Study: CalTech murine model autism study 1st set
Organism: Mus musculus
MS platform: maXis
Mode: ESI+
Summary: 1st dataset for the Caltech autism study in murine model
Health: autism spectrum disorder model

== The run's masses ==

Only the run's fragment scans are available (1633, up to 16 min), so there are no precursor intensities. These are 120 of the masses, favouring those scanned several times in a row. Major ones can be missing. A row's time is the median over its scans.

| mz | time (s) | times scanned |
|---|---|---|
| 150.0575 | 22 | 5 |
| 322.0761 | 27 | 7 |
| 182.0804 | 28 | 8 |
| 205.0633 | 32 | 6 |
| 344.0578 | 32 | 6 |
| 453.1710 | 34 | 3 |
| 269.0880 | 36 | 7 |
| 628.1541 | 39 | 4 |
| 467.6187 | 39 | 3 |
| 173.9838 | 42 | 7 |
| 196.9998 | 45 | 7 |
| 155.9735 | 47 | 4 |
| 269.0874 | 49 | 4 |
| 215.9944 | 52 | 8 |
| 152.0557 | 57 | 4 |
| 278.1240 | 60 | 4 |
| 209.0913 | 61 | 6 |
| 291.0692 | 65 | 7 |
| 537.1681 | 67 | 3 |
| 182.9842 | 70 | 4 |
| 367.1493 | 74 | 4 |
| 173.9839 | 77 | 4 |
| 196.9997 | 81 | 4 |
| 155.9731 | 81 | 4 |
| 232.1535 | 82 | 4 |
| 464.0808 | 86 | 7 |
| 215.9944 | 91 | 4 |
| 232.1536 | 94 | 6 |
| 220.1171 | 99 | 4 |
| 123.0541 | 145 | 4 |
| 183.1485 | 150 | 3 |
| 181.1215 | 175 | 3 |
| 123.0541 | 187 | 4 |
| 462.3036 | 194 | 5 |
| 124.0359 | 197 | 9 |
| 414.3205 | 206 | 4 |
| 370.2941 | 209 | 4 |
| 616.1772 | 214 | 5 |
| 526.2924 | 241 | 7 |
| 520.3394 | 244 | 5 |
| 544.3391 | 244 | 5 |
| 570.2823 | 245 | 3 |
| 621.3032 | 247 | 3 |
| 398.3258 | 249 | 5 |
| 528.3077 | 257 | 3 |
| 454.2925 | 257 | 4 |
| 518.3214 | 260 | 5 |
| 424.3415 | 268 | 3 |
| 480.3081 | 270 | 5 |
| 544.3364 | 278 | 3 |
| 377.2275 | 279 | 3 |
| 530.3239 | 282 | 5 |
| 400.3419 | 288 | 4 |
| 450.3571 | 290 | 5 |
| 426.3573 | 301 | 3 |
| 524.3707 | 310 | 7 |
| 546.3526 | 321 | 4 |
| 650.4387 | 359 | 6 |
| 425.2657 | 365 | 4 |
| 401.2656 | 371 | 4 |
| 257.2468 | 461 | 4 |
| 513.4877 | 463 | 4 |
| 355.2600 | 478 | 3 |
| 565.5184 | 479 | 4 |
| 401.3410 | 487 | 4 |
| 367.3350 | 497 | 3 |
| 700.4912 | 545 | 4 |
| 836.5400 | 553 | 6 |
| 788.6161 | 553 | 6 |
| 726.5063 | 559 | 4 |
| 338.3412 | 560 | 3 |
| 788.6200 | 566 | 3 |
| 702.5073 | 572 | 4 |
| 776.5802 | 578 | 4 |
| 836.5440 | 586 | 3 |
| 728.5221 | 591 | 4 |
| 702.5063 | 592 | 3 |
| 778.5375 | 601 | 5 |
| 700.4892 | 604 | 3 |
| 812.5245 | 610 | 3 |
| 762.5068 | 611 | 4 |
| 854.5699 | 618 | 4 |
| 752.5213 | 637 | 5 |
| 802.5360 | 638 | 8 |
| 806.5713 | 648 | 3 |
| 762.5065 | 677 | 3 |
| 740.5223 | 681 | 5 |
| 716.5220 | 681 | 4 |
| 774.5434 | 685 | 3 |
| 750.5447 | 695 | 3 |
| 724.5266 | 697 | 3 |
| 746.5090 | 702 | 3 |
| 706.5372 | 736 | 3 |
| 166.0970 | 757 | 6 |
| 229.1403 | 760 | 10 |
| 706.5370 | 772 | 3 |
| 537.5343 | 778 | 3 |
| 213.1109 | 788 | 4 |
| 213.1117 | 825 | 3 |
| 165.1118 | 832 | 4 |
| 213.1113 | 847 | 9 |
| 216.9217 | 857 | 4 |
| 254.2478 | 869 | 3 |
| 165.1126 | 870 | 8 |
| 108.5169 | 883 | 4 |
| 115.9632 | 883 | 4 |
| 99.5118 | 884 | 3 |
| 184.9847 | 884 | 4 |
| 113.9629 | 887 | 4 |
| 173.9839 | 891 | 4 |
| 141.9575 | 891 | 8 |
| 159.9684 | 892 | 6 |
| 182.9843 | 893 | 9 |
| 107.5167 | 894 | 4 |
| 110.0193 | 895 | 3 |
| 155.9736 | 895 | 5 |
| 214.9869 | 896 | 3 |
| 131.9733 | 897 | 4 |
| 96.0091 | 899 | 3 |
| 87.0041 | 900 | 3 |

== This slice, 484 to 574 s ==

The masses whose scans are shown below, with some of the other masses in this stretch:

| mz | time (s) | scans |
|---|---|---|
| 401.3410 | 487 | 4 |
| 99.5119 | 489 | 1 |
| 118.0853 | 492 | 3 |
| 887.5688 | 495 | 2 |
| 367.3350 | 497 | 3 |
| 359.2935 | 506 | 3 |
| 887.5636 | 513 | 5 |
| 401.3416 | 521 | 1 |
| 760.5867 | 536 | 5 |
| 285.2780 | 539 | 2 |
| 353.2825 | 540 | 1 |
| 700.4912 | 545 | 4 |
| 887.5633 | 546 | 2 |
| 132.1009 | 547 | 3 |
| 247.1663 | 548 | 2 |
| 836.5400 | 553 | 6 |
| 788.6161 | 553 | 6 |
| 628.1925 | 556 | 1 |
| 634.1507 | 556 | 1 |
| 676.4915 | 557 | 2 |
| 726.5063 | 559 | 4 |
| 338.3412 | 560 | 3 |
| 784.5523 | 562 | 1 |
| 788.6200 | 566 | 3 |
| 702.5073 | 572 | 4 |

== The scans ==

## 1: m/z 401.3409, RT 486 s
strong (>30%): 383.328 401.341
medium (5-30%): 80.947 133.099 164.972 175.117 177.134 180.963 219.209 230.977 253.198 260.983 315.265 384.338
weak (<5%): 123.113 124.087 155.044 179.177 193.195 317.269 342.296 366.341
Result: C27H45O2+; most likely C27H44O2 as [M+H]+. No structure assigned.

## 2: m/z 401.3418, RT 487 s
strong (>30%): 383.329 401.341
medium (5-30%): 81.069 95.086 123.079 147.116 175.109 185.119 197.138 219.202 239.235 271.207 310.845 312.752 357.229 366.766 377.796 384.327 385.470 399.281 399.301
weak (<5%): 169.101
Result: The ion is C27H45O2+.

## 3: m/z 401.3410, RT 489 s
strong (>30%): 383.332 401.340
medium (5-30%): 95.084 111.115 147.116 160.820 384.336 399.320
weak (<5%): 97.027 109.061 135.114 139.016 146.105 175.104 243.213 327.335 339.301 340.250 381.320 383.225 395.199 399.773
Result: The ion is C27H45O2+.

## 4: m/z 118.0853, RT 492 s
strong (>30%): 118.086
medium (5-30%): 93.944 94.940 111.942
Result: Tentative composition C5H12NO2+.

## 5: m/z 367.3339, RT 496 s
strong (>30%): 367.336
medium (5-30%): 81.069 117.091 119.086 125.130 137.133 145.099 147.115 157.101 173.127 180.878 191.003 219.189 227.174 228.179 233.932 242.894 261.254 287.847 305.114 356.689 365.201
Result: Tentative composition C27H43+. A better scan would help confirm this.

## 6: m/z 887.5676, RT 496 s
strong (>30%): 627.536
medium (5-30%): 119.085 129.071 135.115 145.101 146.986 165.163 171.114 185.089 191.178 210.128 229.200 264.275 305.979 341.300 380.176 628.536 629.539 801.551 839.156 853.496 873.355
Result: Tentative composition C47H84O13P+. A better scan would help confirm this.

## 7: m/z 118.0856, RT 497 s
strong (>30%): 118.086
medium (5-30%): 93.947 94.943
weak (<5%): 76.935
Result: Tentative composition C5H12NO2+.

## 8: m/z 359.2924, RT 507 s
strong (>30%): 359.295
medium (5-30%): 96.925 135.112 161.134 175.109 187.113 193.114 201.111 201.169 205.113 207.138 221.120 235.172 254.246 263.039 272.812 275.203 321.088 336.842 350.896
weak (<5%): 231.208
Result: Tentative composition C24H39O2+. A better scan would help confirm this.

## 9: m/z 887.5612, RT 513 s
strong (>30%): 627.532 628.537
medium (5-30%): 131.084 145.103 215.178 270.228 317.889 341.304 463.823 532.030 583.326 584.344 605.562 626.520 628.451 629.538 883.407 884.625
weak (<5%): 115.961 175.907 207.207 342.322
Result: Probably PI 38:4, C47H83O13P, as [M+H]+.
Fragment ions: 215.178 = C16H23+; 341.304 = C21H41O3+; 627.532 = C41H71O4+; 628.537 = C41H72O4+•

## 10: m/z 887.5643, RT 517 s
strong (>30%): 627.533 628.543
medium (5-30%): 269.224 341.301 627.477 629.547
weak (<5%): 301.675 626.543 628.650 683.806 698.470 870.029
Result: Probably PI 38:4, C47H83O13P, as [M+H]+.
Fragment ions: 269.224 = C20H29+; 627.477 = C36H67O8+; 627.533 = C41H71O4+; 628.543 = C41H72O4+•

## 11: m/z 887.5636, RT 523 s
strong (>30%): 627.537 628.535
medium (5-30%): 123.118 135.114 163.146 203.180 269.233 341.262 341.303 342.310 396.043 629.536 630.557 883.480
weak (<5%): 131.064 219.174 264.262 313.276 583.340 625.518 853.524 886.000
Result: Tentative composition C47H84O13P+. A better scan would help confirm this.

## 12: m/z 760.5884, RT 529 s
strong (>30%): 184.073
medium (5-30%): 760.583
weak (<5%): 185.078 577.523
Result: A weak lead: PC 34:1, C42H82NO8P, [M+H]+. A better scan would help confirm this.
Fragment ions: 184.073 = C5H15NO4P+; 760.583 = precursor

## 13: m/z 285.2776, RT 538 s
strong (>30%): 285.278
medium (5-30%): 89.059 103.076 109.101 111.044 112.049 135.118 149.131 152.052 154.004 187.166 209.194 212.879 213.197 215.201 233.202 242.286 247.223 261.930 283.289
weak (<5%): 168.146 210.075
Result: The ion is C18H37O2+.

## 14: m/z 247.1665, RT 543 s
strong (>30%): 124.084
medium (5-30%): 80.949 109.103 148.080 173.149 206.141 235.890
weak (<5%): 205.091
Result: Tentative composition C12H19N6+. A better scan would help confirm this. Much of the strong signal is not assigned to this ion.

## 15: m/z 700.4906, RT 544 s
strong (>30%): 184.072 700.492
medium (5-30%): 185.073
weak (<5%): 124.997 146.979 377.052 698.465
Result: Probably PC 30:3, C38H70NO8P, as [M+H]+.
Fragment ions: 184.072 = C5H15NO4P+; 700.492 = precursor

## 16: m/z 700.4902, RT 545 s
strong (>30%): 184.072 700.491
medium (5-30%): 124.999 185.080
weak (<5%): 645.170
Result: Fragments are those of a phosphatidylcholine. Mass fits PC 30:3, C38H70NO8P, as [M+H]+.
Fragment ions: 124.999 = C2H6O4P+; 184.072 = C5H15NO4P+; 185.080 = C9H13O4+; 700.491 = precursor

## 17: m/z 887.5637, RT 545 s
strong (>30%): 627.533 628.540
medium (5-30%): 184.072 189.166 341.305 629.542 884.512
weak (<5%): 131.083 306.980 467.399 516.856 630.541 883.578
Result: Probably PI 38:4, C47H83O13P, as [M+H]+.
Fragment ions: 341.305 = C21H41O3+; 627.533 = C41H71O4+; 628.540 = C41H72O4+•

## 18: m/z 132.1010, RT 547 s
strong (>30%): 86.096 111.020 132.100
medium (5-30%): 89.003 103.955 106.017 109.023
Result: The ion is C6H14NO2+. A better scan would help confirm this.

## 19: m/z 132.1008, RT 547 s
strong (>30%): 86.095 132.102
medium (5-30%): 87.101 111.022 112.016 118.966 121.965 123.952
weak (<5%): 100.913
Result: Tentatively Leucine, CC(C)CC(N)C(=O)O or a related isomer (C6H13NO2, [M+H]+). A better scan would help confirm this.
Fragment ions: 86.095 = C5H12N+ loss of CH2O2; 132.102 = precursor

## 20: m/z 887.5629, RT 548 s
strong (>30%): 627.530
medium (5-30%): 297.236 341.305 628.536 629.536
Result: C47H84O13P+; most likely C47H83O13P as [M+H]+. No structure assigned.
Fragment ions: 341.305 = C21H41O3+; 627.530 = C41H71O4+

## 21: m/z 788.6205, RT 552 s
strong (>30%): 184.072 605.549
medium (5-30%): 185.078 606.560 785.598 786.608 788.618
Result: C44H87NO8P+; most likely C44H86NO8P as [M+H]+. No structure assigned. Class: Glycerophospholipids.
Fragment ions: 184.072 = C5H15NO4P+; 605.549 = C39H73O4+; 606.560 = C42H72NO+; 788.618 = precursor

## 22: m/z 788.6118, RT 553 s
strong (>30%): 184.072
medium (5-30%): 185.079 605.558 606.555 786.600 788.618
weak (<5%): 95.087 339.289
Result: Level 3: PC 36:1 | C44H86NO8P | [M+H]+.
Fragment ions: 184.072 = C5H15NO4P+; 185.079 = C9H13O4+; 339.289 = C21H39O3+; 605.558 = C36H78O4P+; 788.618 = precursor

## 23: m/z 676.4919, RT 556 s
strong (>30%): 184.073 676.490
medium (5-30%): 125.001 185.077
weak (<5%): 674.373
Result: Lipid: PC 28:1 (C36H70NO8P, [M+H]+).
Fragment ions: 184.073 = C5H15NO4P+; 676.490 = precursor

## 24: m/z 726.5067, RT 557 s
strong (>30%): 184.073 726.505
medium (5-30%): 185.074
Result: Level 3: PC 32:4 | C40H72NO8P | [M+H]+. Only the total of carbons and double bonds is known.
Fragment ions: 184.073 = C5H15NO4P+; 726.505 = precursor

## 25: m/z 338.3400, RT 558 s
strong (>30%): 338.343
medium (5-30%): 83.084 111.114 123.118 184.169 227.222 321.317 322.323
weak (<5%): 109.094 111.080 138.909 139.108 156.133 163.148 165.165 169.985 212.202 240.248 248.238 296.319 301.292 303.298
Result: By mass alone: 111.080 C7H11O+, 83.084 C6H11+. No formula scored well. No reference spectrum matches.

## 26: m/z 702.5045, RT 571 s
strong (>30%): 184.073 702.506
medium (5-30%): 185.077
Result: phosphatidylcholine; PC 30:2; C38H72NO8P; [M+H]+. Sum composition; the individual chains are not resolved.
Fragment ions: 184.073 = C5H15NO4P+; 702.506 = precursor

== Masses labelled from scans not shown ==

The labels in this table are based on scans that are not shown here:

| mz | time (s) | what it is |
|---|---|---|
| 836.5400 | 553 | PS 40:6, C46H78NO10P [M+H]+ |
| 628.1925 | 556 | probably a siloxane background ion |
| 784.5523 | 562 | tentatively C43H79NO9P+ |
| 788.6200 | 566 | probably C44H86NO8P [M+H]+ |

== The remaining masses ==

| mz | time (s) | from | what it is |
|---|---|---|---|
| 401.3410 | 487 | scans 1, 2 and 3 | probably C27H44O2 [M+H]+ |
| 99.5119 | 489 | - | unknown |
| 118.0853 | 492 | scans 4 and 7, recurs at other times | tentatively C5H12NO2+ (perhaps background, or a peak's tail) |
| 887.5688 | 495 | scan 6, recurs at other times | tentatively C47H84O13P+ (perhaps background, or a peak's tail) |
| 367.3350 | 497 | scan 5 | tentatively C27H43+ |
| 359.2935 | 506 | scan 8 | tentatively C24H39O2+ |
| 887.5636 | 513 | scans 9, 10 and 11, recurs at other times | likely PI 38:4, C47H83O13P [M+H]+ (perhaps background, or a peak's tail) |
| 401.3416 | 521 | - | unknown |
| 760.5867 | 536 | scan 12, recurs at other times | tentatively PC 34:1, C42H82NO8P [M+H]+ (perhaps background, or a peak's tail) |
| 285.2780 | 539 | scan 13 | probably C18H37O2+ |
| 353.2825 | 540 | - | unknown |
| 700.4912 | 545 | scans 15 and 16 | likely PC 30:3, C38H70NO8P [M+H]+ |
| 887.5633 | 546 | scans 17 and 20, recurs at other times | likely PI 38:4, C47H83O13P [M+H]+ (perhaps background, or a peak's tail) |
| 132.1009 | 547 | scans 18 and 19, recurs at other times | tentatively Leucine or an isomer, C6H13NO2 [M+H]+ (perhaps background, or a peak's tail) |
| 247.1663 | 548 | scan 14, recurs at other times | tentatively C12H19N6+ (the spectrum may be mixed) (perhaps background, or a peak's tail) |
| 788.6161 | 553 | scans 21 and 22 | PC 36:1, C44H86NO8P [M+H]+ |
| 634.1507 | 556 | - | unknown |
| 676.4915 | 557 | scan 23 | PC 28:1, C36H70NO8P [M+H]+ |
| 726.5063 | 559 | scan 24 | PC 32:4, C40H72NO8P [M+H]+ |
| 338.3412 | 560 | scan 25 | unknown |
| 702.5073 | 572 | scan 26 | PC 30:2, C38H72NO8P [M+H]+ |